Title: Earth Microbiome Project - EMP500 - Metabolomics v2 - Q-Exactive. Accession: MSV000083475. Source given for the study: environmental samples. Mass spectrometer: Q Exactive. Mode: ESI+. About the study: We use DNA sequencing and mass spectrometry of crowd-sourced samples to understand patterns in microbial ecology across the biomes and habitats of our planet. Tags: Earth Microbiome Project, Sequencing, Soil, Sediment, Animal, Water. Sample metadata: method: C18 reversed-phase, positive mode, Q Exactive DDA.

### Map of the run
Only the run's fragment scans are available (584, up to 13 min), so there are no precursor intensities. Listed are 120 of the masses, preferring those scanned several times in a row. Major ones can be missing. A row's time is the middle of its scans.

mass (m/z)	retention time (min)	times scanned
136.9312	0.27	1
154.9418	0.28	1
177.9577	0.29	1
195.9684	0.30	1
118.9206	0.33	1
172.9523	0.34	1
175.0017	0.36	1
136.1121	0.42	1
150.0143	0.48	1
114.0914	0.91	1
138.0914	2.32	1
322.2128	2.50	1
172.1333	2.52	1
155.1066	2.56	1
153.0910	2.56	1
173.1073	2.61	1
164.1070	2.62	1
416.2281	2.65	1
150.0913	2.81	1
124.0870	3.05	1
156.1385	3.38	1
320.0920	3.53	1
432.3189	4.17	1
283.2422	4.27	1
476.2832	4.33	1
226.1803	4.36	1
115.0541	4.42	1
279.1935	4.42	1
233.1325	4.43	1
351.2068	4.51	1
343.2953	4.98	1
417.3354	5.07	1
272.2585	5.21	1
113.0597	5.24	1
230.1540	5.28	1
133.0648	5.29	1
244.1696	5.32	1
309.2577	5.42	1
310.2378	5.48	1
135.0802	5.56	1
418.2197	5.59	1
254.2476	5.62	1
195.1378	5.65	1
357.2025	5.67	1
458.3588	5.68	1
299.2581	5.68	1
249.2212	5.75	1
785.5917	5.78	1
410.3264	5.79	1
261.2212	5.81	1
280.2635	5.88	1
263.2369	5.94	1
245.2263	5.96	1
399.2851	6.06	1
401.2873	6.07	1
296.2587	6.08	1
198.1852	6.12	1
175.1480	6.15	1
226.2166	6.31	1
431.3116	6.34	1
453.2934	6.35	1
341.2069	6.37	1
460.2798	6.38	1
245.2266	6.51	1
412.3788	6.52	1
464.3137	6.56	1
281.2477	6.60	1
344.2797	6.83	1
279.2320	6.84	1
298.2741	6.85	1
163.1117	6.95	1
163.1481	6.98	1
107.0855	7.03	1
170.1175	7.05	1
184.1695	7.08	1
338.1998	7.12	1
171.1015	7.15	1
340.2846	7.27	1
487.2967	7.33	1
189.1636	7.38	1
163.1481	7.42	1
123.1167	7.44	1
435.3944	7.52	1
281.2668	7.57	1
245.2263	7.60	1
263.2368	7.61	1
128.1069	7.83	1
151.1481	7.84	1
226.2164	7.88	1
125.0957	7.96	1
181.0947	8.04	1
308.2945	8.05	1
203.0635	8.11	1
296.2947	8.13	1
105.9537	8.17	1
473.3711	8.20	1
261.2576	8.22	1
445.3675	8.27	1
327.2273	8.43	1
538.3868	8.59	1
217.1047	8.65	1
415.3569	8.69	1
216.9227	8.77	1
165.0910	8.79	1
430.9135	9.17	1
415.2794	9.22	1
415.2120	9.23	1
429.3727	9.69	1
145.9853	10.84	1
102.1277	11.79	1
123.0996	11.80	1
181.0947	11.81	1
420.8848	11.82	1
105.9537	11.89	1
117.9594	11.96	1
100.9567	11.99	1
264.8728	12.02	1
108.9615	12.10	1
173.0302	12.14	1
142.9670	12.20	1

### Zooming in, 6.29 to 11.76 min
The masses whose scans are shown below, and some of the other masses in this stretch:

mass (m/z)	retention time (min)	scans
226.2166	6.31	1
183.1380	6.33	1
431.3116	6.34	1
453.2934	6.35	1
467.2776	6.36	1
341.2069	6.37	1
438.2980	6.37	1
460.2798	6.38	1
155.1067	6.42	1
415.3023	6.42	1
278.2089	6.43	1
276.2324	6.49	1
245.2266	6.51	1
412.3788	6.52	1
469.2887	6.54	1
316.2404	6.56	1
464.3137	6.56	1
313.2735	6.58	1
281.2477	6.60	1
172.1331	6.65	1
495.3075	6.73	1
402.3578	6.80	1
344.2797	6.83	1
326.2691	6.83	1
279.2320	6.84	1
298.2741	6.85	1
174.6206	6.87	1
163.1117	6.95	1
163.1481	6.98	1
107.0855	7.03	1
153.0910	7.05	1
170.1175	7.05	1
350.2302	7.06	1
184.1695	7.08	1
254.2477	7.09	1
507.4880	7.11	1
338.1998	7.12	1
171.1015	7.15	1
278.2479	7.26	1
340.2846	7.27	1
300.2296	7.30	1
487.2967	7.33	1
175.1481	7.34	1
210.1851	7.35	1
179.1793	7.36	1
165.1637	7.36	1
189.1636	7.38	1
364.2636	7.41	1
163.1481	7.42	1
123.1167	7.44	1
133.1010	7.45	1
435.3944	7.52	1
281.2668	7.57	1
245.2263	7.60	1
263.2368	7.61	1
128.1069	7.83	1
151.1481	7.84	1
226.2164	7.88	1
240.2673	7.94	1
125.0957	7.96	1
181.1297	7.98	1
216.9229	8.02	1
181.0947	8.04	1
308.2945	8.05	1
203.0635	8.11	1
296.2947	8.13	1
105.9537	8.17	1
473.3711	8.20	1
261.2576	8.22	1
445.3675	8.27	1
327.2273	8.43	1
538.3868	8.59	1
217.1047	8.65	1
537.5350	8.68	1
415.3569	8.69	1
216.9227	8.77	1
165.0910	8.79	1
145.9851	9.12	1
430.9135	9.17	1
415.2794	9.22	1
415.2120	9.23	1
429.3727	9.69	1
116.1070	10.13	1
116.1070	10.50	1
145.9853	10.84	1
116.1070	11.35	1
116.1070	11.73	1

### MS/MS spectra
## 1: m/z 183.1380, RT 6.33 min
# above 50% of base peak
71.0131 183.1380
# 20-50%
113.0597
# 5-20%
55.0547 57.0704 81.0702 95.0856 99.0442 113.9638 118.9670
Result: C11H19O2+; most likely C11H18O2 as [M+H]+. No structure assigned. Estimated probability 0.89.
Possible structures for C11H18O2 [M+H]+ (probability): 2-hexyl-2,3-dihydropyran-4-one, CCCCCCC1CC(=O)C=CO1: 0.13; 4-hexyl-3-hydroxycyclopent-2-en-1-one, CCCCCCC1CC(=O)C=C1O: 0.04; 2-methyl-2-pentyl-3H-pyran-4-one, CCCCCC1(C)CC(=O)C=CO1: 0.04; 3-methyl-2-pentyl-2,3-dihydropyran-4-one, CCCCCC1OC=CC(=O)C1C: 0.03; none of these: 0.76

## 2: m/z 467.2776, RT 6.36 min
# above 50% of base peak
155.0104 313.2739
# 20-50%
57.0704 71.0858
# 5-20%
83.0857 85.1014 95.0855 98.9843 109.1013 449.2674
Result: Losses from the precursor: H2O to 449.2674. Ion formula probably C22H44O8P+. Estimated probability 0.68. Likely class: Glycerophospholipids.

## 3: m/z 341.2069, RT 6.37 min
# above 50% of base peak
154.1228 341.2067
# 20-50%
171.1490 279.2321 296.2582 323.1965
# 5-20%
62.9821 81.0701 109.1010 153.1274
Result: Losses from the precursor: H2O to 323.1965. Ion formula probably C17H29N2O5+. A better scan would help confirm this. Estimated probability 0.81.

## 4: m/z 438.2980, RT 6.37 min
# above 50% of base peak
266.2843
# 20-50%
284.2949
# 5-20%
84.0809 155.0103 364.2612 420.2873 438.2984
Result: LPE O-16:1, C21H44NO6P, [M+H]+ (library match).

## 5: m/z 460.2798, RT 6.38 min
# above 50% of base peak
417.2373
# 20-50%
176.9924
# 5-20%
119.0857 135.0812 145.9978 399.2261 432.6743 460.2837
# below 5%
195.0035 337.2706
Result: Comes out with scan 4, and the two masses fit one molecule, C21H44NO6P, as [M+H]+ there and [M+Na]+ here. A weak lead: LPE O-16:1, C21H44NO6P, [M+Na]+. Estimated probability 0.53.

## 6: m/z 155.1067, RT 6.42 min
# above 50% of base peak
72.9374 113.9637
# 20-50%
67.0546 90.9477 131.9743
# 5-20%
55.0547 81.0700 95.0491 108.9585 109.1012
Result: Losses from the precursor: CH2O2 to 109.1012. C9H15O2+; most likely C9H14O2 as [M+H]+. No structure assigned. Some main peaks are unassigned, so the spectrum may be mixed.

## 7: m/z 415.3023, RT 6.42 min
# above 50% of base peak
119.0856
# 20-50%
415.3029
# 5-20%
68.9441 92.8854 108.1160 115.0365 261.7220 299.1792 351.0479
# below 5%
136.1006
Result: Fragments with one fitting formula: 119.0856 C9H11+.

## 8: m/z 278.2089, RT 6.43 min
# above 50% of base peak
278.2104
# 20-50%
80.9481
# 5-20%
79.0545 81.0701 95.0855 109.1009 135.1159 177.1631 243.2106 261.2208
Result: Fragments with one fitting formula: 109.1009 C8H13+, 95.0855 C7H11+, 81.0701 C6H9+.

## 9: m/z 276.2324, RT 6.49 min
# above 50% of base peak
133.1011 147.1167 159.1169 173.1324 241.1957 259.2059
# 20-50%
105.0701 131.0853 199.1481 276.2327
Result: Ion formula probably C18H30NO+. Estimated probability 0.78.

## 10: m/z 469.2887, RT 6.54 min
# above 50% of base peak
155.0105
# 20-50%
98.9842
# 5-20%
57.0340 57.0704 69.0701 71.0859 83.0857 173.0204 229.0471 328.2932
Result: Fragments with one fitting formula: 83.0857 C6H11+, 71.0859 C5H11+, 69.0701 C5H9+, 57.0704 C4H9+, 57.0340 C3H5O+.

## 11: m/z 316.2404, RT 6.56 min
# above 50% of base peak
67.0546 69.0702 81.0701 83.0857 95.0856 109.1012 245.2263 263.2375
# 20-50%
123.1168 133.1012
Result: Fragments with one fitting formula: 109.1012 C8H13+, 95.0856 C7H11+, 83.0857 C6H11+, 81.0701 C6H9+, 69.0702 C5H9+.

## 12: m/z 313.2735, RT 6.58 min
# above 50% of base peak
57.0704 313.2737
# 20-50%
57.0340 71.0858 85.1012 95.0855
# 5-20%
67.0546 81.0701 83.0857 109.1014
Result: Probably MG 16:0, C19H38O4, as [M+H-H2O]+. Estimated probability 0.83.

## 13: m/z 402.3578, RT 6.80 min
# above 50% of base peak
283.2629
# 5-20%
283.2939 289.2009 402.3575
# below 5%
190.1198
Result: Ion formula C23H48NO4+; adduct and structure open. A better scan would help confirm this. Estimated probability 0.97.
Possible structures for C23H48NO4 [M]+ (probability): 2-hexadecanoyloxyethyl-bis(2-hydroxyethyl)-methylazanium, CCCCCCCCCCCCCCCC(=O)OCC[N+](C)(CCO)CCO: 0.33; none of these: 0.67

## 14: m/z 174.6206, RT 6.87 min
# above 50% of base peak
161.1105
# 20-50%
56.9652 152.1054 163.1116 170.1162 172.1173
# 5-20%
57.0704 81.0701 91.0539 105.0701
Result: No annotation.

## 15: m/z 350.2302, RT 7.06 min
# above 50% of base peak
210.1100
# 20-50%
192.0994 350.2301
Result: C18H33NNaO4+; most likely C18H33NO4 as [M+Na]+. No structure assigned. Estimated probability 0.91.

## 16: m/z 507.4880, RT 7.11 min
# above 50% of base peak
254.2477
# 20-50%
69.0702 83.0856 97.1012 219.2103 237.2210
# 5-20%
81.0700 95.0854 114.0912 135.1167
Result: Ion formula C32H63N2O2+; adduct and structure open. Estimated probability 0.92.

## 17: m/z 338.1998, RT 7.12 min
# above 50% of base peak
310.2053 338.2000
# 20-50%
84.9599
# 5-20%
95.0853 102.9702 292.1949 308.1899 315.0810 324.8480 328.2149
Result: Losses from the precursor: CO to 310.2053. Fragments with one fitting formula: 95.0853 C7H11+.

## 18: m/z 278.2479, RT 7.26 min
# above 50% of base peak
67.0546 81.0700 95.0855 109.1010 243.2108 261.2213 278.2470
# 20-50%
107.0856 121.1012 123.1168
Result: Losses from the precursor: NH3 to 261.2213, H2O + NH3 to 243.2108. Probably FA 18:3 amide, C18H31NO, as [M+H]+. Estimated probability 0.77.

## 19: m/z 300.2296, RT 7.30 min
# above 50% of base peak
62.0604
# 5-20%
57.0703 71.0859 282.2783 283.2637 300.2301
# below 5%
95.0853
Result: Comes out with scan 18, and together they fit one molecule, C18H31NO, as [M+H]+ there and [M+Na]+ here. Probably FA 18:3 amide, C18H31NO, as [M+Na]+. This ion alone may not settle the call. Estimated probability 0.70.

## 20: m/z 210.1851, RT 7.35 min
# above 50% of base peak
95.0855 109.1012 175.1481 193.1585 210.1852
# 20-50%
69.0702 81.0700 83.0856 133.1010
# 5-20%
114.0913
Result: Ion formula C13H24NO+; adduct and structure open. Estimated probability 1.00.

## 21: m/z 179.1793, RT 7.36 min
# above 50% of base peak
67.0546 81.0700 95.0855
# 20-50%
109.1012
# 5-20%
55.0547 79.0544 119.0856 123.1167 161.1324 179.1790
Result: Ion formula C13H23+; adduct and structure open. Estimated probability 1.00.

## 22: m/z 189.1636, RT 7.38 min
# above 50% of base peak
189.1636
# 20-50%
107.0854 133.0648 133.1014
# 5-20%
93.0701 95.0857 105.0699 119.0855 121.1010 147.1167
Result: Losses from the precursor: C3H6 to 147.1167, C4H8 to 133.1014, C5H8 to 121.1010. Ion formula C14H21+; adduct and structure open. Estimated probability 1.00.

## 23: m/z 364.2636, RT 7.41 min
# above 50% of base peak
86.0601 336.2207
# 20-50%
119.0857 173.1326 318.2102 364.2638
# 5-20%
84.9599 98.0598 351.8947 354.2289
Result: Ion formula C25H34NO+; adduct and structure open. A better scan would help confirm this.

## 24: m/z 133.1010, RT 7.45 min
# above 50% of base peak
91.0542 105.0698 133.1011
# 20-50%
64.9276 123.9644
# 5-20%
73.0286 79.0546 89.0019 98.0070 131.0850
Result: Losses from the precursor: C2H4 to 105.0698, C3H6 to 91.0542. Ion formula C10H13+; adduct and structure open. A better scan would help confirm this. Estimated probability 0.97.

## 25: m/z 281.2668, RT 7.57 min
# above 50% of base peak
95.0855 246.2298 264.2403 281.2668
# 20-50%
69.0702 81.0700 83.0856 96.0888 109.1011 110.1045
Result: Losses from the precursor: NH3 to 264.2403, H2O + NH3 to 246.2298. Ion formula C18H34NO+; adduct and structure open. What was isolated is the M+1 isotope of that ion. Estimated probability 0.98.

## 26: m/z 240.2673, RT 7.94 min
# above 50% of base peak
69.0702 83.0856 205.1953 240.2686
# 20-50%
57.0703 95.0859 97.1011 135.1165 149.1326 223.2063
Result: Ion formula probably C16H34N+. Estimated probability 0.78.

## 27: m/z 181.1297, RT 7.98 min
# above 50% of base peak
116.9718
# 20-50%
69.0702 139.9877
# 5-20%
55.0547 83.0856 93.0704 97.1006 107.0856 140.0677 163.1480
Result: Fragments with one fitting formula: 97.1006 C7H13+, 83.0856 C6H11+, 69.0702 C5H9+, 55.0547 C4H7+.

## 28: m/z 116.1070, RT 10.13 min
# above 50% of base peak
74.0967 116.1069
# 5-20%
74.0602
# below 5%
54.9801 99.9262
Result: Ion formula C6H14NO+; adduct and structure open. Estimated probability 1.00. Likely class: Carboxylic acids and derivatives.

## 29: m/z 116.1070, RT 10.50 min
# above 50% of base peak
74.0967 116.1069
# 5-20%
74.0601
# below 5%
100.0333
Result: Ion formula C6H14NO+; adduct and structure open. Estimated probability 1.00.

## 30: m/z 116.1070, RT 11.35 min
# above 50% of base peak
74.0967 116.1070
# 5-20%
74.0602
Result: Ion formula C6H14NO+; adduct and structure open. Estimated probability 1.00.

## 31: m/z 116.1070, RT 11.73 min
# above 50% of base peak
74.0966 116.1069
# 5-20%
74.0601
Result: Ion formula C6H14NO+; adduct and structure open. Estimated probability 1.00. Likely class: Carboxylic acids and derivatives.

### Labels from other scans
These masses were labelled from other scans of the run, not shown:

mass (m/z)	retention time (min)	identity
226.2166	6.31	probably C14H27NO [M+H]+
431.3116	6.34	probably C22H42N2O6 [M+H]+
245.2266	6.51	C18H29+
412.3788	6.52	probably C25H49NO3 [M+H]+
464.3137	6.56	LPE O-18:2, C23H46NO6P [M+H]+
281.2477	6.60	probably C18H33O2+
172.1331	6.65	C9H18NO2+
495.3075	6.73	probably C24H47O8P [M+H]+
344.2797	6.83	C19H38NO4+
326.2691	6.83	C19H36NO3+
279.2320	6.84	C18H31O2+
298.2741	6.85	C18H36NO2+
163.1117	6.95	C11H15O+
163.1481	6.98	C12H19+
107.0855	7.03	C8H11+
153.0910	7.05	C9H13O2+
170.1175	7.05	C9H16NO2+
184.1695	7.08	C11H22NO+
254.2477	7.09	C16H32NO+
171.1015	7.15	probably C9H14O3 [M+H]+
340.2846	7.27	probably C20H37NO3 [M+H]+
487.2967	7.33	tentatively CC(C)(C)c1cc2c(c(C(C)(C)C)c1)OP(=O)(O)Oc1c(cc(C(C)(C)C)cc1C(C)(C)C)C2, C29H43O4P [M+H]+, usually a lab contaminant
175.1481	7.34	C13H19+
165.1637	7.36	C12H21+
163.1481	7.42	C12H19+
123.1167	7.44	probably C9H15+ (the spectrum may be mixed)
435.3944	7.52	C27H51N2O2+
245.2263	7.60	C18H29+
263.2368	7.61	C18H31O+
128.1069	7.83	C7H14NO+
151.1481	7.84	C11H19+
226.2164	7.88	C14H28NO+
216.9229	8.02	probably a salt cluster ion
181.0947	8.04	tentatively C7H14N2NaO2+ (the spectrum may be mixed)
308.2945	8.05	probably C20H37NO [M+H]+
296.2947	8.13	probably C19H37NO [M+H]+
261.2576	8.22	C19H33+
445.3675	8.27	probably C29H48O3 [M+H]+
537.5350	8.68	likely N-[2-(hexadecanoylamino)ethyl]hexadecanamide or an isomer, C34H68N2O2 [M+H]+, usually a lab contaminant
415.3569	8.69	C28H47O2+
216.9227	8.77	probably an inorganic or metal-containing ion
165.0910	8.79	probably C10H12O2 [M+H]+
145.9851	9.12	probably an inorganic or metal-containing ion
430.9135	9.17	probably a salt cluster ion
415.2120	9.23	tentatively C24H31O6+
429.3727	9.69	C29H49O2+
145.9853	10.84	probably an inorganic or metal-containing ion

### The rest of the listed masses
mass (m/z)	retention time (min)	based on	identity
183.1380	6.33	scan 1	probably C11H18O2 [M+H]+
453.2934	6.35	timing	probably [M+Na]+ of the molecule that gives 431.3116 (C22H42N2O6)
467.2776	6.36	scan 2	tentatively C22H44O8P+
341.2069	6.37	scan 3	tentatively C17H29N2O5+
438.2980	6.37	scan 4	putatively LPE O-16:1, C21H44NO6P [M+H]+
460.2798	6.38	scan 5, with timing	probably [M+Na]+ of the molecule that gives 438.2980 (putatively LPE O-16:1)
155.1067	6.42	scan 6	probably C9H14O2 [M+H]+ (the spectrum may be mixed)
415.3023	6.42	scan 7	unlabelled
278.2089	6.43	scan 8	unlabelled
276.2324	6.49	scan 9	tentatively C18H30NO+
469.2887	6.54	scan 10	unlabelled
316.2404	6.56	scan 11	unlabelled
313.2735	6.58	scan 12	likely MG 16:0, C19H38O4 [M+H-H2O]+
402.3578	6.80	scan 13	probably C23H48NO4+
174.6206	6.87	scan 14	unlabelled
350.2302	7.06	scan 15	probably C18H33NO4 [M+Na]+
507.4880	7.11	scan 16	C32H63N2O2+
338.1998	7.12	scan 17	unlabelled
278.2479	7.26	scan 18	likely FA 18:3 amide, C18H31NO [M+H]+
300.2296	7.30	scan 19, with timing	probably [M+Na]+ of the molecule that gives 278.2479 (likely FA 18:3 amide)
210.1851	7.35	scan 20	C13H24NO+
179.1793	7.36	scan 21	C13H23+
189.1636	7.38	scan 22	C14H21+
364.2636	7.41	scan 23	probably C25H34NO+
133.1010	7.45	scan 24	probably C10H13+
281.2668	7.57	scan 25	perhaps an isotope peak of C18H34NO+
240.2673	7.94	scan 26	tentatively C16H34N+
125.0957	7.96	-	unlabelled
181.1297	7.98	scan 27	unlabelled
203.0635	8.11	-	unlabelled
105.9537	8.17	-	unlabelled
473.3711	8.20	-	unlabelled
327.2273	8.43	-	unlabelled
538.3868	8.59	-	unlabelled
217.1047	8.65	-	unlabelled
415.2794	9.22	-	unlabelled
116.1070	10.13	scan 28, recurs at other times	C6H14NO+ (perhaps background, or a peak's tail)
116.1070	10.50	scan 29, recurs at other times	C6H14NO+ (perhaps background, or a peak's tail)
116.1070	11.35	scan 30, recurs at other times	C6H14NO+ (perhaps background, or a peak's tail)
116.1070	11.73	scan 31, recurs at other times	C6H14NO+ (perhaps background, or a peak's tail)

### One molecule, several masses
- At 6.34 min, 2 masses probably come from one molecule, C22H42N2O6: 431.3116 [M+H]+ and 453.2934 [M+Na]+.
- At 6.37 min, 2 masses probably come from one molecule, putatively LPE O-16:1 (C21H44NO6P): 438.2980 [M+H]+ and 460.2798 [M+Na]+.
- At 7.26 min, 2 masses probably come from one molecule, likely FA 18:3 amide (C18H31NO): 278.2479 [M+H]+ and 300.2296 [M+Na]+.